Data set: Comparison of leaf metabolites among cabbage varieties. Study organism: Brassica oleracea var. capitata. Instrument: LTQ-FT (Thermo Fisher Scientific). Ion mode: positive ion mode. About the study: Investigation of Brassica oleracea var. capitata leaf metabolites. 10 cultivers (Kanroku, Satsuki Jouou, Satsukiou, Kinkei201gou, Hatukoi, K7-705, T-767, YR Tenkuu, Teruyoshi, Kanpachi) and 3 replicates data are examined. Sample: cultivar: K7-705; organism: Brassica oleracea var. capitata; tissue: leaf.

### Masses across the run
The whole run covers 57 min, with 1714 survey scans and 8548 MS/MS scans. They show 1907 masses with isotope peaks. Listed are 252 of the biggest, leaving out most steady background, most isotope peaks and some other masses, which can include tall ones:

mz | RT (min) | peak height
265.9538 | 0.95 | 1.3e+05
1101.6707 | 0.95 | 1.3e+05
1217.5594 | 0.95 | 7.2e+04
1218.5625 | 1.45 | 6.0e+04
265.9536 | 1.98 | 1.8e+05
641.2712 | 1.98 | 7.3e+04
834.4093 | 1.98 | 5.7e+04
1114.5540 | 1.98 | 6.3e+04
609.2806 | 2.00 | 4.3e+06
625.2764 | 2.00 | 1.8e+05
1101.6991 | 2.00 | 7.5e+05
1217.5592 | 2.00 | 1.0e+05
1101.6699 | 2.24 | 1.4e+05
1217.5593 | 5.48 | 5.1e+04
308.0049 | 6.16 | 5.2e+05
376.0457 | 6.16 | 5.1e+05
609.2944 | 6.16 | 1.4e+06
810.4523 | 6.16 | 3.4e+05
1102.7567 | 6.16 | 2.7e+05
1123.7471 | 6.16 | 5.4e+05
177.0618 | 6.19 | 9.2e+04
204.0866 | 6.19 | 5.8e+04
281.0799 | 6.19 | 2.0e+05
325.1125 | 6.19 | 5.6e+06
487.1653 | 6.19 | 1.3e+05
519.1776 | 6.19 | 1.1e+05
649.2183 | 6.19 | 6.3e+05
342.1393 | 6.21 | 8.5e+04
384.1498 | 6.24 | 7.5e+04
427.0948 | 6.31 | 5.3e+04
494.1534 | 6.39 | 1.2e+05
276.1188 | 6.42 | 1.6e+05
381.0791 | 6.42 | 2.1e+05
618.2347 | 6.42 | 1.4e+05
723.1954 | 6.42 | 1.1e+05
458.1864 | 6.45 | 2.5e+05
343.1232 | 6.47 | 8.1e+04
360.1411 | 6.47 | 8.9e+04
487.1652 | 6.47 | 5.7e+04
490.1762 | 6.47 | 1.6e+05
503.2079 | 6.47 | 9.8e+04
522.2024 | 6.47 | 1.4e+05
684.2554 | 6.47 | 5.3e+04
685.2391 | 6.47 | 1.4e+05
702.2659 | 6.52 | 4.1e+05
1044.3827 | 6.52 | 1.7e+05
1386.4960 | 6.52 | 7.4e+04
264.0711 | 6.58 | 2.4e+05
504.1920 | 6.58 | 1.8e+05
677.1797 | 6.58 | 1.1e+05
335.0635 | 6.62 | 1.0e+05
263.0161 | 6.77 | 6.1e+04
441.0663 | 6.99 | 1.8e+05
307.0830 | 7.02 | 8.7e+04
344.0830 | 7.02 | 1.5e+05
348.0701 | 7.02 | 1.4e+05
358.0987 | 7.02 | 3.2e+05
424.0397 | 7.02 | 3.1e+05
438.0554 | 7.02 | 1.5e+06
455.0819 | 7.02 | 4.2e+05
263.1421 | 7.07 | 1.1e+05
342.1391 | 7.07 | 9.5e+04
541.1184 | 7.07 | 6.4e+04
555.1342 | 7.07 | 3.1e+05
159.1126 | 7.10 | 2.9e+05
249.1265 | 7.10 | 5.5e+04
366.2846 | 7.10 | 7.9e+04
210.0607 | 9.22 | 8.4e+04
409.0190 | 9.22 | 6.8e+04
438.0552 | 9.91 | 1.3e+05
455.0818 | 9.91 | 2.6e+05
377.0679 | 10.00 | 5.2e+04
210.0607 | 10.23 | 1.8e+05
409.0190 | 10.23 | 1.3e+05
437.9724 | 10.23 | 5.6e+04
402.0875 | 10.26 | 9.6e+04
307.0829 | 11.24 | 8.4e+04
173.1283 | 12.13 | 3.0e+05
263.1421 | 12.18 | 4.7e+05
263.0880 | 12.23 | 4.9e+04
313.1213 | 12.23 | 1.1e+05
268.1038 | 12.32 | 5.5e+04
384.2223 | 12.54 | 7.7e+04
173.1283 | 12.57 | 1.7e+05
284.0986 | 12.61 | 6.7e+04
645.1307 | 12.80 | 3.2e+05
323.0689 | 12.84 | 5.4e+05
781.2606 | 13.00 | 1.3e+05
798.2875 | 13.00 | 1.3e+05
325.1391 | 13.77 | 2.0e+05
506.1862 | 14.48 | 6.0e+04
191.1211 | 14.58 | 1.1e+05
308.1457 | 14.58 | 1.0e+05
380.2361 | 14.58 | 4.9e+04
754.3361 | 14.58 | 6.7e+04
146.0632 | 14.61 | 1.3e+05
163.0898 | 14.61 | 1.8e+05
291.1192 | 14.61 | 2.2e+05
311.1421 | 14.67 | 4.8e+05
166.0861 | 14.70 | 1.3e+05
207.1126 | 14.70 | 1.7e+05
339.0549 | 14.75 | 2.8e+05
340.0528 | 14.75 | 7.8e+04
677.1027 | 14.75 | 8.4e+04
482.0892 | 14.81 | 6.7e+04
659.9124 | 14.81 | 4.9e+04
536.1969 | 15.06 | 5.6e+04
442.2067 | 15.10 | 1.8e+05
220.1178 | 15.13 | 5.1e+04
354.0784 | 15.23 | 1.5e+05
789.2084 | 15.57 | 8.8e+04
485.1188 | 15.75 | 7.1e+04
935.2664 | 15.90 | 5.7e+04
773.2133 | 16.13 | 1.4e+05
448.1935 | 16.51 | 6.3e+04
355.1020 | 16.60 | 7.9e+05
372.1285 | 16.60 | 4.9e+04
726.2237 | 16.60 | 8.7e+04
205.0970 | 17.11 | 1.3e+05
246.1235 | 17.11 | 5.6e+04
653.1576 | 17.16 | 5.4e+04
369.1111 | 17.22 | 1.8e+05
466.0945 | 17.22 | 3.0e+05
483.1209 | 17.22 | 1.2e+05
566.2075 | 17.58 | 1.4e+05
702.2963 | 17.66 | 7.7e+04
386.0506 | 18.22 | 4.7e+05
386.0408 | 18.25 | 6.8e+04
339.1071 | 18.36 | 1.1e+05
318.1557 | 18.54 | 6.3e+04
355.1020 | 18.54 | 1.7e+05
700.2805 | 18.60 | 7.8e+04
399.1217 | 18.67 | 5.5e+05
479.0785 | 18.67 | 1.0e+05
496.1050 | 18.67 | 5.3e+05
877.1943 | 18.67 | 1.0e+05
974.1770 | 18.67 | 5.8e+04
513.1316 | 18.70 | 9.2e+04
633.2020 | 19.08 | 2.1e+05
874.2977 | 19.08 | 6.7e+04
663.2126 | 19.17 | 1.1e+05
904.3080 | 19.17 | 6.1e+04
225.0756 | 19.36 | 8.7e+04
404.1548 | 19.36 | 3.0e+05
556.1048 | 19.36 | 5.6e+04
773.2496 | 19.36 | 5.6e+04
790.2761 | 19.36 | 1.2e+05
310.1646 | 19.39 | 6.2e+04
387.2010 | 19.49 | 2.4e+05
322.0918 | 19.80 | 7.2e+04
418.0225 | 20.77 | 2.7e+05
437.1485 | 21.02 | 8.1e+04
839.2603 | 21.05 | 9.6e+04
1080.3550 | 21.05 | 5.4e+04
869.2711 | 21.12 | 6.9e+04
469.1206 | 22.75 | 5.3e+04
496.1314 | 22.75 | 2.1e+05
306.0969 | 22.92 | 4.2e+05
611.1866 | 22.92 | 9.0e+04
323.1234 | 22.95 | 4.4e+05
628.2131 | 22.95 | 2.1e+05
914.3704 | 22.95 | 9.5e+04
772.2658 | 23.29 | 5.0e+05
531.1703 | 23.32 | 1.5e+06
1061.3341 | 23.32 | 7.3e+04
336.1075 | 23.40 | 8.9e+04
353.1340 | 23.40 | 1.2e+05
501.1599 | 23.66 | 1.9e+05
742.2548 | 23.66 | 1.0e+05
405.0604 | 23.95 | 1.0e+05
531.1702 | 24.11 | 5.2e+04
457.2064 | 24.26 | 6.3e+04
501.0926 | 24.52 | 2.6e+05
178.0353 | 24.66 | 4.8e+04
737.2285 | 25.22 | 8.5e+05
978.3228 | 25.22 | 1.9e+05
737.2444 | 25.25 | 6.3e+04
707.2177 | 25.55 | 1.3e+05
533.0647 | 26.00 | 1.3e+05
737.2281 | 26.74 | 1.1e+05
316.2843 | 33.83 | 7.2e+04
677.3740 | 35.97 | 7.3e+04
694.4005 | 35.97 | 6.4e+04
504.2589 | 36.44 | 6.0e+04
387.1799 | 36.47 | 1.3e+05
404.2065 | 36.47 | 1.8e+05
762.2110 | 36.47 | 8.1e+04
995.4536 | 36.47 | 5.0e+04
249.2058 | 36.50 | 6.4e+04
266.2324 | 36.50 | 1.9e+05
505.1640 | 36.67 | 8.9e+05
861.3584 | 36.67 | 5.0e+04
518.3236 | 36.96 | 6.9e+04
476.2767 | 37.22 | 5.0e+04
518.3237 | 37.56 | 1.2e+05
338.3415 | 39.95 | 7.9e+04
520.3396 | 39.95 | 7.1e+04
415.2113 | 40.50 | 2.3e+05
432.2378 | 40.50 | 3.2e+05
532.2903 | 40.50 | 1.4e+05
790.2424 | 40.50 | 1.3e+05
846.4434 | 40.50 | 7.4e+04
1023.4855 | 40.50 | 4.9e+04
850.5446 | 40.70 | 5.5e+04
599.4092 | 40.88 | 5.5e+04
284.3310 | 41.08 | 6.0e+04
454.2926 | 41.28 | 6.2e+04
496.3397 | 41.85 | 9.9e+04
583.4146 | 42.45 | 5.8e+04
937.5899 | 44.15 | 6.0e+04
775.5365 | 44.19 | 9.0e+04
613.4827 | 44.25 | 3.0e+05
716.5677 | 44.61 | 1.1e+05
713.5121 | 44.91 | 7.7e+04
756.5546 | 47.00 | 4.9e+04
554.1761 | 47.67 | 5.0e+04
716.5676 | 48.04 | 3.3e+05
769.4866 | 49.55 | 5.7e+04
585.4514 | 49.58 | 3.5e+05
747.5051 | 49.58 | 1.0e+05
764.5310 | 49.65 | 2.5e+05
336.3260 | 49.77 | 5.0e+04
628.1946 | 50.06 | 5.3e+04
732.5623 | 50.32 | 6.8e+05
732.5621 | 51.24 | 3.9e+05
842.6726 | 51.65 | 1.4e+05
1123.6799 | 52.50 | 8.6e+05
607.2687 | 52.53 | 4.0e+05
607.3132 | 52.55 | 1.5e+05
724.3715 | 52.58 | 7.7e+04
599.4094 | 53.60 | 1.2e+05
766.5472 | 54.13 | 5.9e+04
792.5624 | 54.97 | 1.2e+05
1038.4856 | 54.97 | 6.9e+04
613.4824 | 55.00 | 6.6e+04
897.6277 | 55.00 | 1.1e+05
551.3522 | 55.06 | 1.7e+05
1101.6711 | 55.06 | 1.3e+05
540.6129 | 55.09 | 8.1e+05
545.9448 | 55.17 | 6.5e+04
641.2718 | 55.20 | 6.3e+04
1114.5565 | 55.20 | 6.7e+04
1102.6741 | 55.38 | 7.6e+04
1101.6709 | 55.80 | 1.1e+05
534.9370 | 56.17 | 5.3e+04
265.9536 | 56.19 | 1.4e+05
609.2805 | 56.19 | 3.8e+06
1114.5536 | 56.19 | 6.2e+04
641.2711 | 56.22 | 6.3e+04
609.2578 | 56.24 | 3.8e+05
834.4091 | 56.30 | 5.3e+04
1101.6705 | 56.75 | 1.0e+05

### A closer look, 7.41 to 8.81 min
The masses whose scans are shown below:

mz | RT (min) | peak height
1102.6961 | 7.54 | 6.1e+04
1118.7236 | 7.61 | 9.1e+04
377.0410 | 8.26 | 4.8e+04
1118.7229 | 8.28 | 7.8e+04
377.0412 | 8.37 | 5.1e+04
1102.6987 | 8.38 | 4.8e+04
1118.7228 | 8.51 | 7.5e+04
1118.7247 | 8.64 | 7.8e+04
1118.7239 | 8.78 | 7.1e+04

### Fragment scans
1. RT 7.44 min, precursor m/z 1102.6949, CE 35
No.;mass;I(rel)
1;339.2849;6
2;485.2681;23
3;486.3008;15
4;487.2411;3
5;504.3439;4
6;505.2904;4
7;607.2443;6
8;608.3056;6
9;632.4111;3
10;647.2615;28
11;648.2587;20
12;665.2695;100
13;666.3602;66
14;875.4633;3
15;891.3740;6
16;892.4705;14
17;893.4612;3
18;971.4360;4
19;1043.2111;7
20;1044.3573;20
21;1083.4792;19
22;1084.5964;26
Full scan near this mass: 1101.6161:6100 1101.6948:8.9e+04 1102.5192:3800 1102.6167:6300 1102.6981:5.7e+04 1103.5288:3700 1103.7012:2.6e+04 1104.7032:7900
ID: [M+H]+ of C60H92N8O11; a weak lead is Aureobasidin A, CCC(C)C1NC(=O)C2CCCN2C(=O)C(Cc2ccccc2)N(C)C(=O)C(Cc2ccccc2)NC(=O)C(C(C)C)N(C)C(=O)C(C(C)CC)OC(=O)C(C(C)(C)O)N(C)C(=O)C(CC(C)C)NC(=O)C(C(C)C)N(C)C1=O or something close to it. The selected precursor is its M+1 isotope peak. Estimated probability 0.52.

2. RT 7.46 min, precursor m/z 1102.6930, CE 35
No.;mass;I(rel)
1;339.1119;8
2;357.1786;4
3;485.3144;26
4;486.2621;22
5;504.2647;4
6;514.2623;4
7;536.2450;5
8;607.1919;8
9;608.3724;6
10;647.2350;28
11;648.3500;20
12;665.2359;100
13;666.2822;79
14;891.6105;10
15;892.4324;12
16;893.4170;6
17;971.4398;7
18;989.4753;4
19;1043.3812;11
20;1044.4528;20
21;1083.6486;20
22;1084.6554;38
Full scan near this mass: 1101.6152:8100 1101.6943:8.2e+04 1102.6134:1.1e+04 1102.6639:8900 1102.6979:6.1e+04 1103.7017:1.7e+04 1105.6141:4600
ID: [M+H]+ of C60H92N8O11; a weak lead is Aureobasidin A, CCC(C)C1NC(=O)C2CCCN2C(=O)C(Cc2ccccc2)N(C)C(=O)C(Cc2ccccc2)NC(=O)C(C(C)C)N(C)C(=O)C(C(C)CC)OC(=O)C(C(C)(C)O)N(C)C(=O)C(CC(C)C)NC(=O)C(C(C)C)N(C)C1=O or something close to it. The selected precursor is its M+1 isotope peak. Estimated probability 0.52.

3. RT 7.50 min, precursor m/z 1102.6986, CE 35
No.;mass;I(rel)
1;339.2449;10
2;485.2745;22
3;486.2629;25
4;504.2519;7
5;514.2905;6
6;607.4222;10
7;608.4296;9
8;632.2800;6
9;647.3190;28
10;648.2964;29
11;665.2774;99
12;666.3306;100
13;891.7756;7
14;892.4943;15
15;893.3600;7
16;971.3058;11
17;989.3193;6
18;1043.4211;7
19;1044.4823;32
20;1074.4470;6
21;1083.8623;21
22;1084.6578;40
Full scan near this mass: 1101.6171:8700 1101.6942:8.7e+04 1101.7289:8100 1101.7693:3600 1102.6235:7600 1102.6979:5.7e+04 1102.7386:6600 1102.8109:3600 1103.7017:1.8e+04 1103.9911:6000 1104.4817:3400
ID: [M+H]+ of C60H92N8O11; a weak lead is Aureobasidin A, CCC(C)C1NC(=O)C2CCCN2C(=O)C(Cc2ccccc2)N(C)C(=O)C(Cc2ccccc2)NC(=O)C(C(C)C)N(C)C(=O)C(C(C)CC)OC(=O)C(C(C)(C)O)N(C)C(=O)C(CC(C)C)NC(=O)C(C(C)C)N(C)C1=O or something close to it. The selected precursor is its M+1 isotope peak. Estimated probability 0.52.

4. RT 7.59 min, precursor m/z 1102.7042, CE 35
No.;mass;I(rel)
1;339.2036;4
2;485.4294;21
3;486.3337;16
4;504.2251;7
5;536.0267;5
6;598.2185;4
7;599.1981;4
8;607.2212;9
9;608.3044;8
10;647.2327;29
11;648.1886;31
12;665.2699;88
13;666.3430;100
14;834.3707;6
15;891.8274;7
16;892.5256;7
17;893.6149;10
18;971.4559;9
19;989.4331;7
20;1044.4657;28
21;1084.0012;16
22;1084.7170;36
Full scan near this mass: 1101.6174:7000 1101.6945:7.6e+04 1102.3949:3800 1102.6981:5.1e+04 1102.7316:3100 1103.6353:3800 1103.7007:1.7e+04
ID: [M+H]+ of C60H92N8O11; a weak lead is Aureobasidin A, CCC(C)C1NC(=O)C2CCCN2C(=O)C(Cc2ccccc2)N(C)C(=O)C(Cc2ccccc2)NC(=O)C(C(C)C)N(C)C(=O)C(C(C)CC)OC(=O)C(C(C)(C)O)N(C)C(=O)C(CC(C)C)NC(=O)C(C(C)C)N(C)C1=O or something close to it. The selected precursor is its M+1 isotope peak. Estimated probability 0.52.

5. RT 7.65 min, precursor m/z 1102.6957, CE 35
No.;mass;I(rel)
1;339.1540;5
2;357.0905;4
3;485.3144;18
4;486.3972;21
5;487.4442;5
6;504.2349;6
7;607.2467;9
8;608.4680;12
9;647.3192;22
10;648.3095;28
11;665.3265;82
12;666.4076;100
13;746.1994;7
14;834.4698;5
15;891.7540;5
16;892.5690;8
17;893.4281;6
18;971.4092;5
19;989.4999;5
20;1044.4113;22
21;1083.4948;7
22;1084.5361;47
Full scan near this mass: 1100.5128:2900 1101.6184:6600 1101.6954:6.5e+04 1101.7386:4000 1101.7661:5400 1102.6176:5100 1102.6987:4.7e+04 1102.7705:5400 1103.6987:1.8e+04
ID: [M+H]+ of C60H92N8O11; a weak lead is Aureobasidin A, CCC(C)C1NC(=O)C2CCCN2C(=O)C(Cc2ccccc2)N(C)C(=O)C(Cc2ccccc2)NC(=O)C(C(C)C)N(C)C(=O)C(C(C)CC)OC(=O)C(C(C)(C)O)N(C)C(=O)C(CC(C)C)NC(=O)C(C(C)C)N(C)C1=O or something close to it. The selected precursor is its M+1 isotope peak. Estimated probability 0.52.

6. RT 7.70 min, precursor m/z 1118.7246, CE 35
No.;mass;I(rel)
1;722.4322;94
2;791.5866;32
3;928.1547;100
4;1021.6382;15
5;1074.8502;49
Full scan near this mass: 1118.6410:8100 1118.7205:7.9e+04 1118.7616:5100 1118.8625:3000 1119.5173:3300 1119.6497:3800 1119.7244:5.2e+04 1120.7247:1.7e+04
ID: Best ion formula, uncertain: C60H96N9O11+. Another ion of the same compound would help confirm this. Some main peaks are unassigned, so the spectrum may be mixed.

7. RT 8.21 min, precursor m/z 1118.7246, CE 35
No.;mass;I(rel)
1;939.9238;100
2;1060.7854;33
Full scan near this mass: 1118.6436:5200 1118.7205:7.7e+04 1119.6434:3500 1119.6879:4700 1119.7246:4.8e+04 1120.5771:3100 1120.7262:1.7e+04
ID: Best ion formula, uncertain: C60H96N9O11+. Another ion of the same compound would help confirm this. Some main peaks are unassigned, so the spectrum may be mixed.

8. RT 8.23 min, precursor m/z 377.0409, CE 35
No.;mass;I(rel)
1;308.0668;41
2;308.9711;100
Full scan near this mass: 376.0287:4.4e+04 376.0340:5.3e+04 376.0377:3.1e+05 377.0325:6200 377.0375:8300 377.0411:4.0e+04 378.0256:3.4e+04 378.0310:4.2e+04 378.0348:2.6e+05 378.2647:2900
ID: Likely inorganic or metal-containing ion. Estimated probability 0.80.

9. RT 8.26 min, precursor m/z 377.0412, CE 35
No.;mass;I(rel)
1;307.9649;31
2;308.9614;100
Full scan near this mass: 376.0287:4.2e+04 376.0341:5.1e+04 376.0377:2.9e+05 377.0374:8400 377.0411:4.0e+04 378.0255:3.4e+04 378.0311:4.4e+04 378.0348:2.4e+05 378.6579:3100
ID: Likely inorganic or metal-containing ion. This scan alone may not settle the call. Estimated probability 0.78.

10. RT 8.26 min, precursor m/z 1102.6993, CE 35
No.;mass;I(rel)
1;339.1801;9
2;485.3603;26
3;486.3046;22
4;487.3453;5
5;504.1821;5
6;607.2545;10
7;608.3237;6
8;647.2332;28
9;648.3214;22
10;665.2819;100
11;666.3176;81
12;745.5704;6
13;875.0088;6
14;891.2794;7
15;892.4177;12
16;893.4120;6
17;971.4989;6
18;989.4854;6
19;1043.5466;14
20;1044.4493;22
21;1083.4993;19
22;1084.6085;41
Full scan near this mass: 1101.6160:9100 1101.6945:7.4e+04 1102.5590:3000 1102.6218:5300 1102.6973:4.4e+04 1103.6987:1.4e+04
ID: [M+H]+ of C60H92N8O11; a weak lead is Aureobasidin A, CCC(C)C1NC(=O)C2CCCN2C(=O)C(Cc2ccccc2)N(C)C(=O)C(Cc2ccccc2)NC(=O)C(C(C)C)N(C)C(=O)C(C(C)CC)OC(=O)C(C(C)(C)O)N(C)C(=O)C(CC(C)C)NC(=O)C(C(C)C)N(C)C1=O or something close to it. The selected precursor is its M+1 isotope peak. Estimated probability 0.52.

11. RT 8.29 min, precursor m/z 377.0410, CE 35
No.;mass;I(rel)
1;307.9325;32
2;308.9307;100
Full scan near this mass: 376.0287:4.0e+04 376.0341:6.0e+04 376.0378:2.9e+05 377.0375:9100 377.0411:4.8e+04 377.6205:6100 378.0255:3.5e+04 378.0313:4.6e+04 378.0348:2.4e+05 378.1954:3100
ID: Likely inorganic or metal-containing ion. This scan alone may not settle the call. Estimated probability 0.78.

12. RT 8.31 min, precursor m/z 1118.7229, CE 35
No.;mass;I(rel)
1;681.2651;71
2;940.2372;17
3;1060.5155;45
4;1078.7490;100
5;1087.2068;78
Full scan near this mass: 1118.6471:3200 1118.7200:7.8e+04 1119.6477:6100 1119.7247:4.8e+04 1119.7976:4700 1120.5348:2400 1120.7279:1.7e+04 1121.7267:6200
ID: Best ion formula, uncertain: C60H96N9O11+. Another ion of the same compound would help confirm this. Some main peaks are unassigned, so the spectrum may be mixed.

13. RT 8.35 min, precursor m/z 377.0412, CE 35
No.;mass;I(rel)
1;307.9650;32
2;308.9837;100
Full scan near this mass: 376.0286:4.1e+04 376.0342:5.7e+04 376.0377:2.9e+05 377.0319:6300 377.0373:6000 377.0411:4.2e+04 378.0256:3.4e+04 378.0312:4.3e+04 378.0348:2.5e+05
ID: Likely inorganic or metal-containing ion. This scan alone may not settle the call. Estimated probability 0.78.

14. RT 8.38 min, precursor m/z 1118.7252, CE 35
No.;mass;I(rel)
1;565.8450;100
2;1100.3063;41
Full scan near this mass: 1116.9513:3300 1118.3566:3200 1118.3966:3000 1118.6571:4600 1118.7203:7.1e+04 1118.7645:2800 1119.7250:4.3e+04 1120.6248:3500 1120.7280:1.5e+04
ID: Best ion formula, uncertain: C60H96N9O11+. Another ion of the same compound would help confirm this. Some main peaks are unassigned, so the spectrum may be mixed.

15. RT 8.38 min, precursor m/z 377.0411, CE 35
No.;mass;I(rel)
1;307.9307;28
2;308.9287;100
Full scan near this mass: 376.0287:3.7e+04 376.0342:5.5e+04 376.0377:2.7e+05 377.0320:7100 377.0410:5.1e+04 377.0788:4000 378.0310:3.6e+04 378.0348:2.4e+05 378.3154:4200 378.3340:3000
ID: Likely inorganic or metal-containing ion. This scan alone may not settle the call. Estimated probability 0.78.

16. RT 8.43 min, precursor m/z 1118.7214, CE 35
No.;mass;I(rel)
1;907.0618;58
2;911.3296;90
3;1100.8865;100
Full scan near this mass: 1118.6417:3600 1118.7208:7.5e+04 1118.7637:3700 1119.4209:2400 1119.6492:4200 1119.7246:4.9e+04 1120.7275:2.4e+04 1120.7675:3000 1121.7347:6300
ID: Best ion formula, uncertain: C60H96N9O11+. Another ion of the same compound would help confirm this. Some main peaks are unassigned, so the spectrum may be mixed.

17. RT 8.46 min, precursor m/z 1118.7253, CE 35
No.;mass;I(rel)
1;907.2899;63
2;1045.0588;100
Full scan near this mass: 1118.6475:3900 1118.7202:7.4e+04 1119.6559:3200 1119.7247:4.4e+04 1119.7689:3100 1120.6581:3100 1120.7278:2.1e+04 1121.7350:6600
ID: Best ion formula, uncertain: C60H96N9O11+. Another ion of the same compound would help confirm this. Some main peaks are unassigned, so the spectrum may be mixed.

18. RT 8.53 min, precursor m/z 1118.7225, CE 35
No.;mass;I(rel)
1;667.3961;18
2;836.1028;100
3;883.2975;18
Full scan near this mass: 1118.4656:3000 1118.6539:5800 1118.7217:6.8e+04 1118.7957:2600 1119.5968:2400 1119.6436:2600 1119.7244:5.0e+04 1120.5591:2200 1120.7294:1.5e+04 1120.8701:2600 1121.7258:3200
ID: Best ion formula, uncertain: C60H96N9O11+. Another ion of the same compound would help confirm this. Some main peaks are unassigned, so the spectrum may be mixed.

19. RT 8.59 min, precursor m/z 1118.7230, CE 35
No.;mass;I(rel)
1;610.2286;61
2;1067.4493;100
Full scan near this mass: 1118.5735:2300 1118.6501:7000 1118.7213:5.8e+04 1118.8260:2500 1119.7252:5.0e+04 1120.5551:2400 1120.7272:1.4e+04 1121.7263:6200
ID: Best ion formula, uncertain: C60H96N9O11+. Another ion of the same compound would help confirm this. Some main peaks are unassigned, so the spectrum may be mixed.

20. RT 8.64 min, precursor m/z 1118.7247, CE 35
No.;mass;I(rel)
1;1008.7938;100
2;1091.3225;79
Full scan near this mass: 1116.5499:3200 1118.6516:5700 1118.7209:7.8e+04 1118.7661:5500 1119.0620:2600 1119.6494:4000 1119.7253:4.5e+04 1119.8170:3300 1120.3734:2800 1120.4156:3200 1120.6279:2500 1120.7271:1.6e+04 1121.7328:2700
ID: Best ion formula, uncertain: C60H96N9O11+. Another ion of the same compound would help confirm this. Some main peaks are unassigned, so the spectrum may be mixed.

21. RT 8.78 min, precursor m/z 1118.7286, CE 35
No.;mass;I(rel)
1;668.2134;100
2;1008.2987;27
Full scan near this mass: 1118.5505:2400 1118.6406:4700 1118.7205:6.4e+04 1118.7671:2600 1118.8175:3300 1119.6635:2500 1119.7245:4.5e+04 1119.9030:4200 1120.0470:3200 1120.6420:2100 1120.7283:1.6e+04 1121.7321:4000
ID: [M+NH4]+ of C60H92N8O11; a weak lead is Aureobasidin A, CCC(C)C1NC(=O)C2CCCN2C(=O)C(Cc2ccccc2)N(C)C(=O)C(Cc2ccccc2)NC(=O)C(C(C)C)N(C)C(=O)C(C(C)CC)OC(=O)C(C(C)(C)O)N(C)C(=O)C(CC(C)C)NC(=O)C(C(C)C)N(C)C1=O or something close to it. Another ion of the same compound would help confirm this. Estimated probability 0.52.

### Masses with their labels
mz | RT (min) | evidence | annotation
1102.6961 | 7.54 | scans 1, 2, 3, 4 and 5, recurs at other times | perhaps an isotope peak of C60H93N8O11+ (perhaps background, or a peak's tail)
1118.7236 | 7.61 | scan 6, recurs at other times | tentatively C60H96N9O11+ (the spectrum may be mixed) (perhaps background, or a peak's tail)
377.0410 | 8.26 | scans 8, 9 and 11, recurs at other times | probably an inorganic or metal-containing ion (perhaps background, or a peak's tail)
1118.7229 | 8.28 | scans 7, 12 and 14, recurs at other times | tentatively C60H96N9O11+ (the spectrum may be mixed) (perhaps background, or a peak's tail)
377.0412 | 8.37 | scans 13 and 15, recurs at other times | probably an inorganic or metal-containing ion (perhaps background, or a peak's tail)
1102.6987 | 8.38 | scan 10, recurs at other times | perhaps an isotope peak of C60H93N8O11+ (perhaps background, or a peak's tail)
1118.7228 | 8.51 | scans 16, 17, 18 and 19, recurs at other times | tentatively C60H96N9O11+ (the spectrum may be mixed) (perhaps background, or a peak's tail)
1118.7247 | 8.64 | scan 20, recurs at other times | tentatively C60H96N9O11+ (the spectrum may be mixed) (perhaps background, or a peak's tail)
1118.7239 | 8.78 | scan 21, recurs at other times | tentatively Aureobasidin A or an isomer, C60H92N8O11 [M+NH4]+ (perhaps background, or a peak's tail)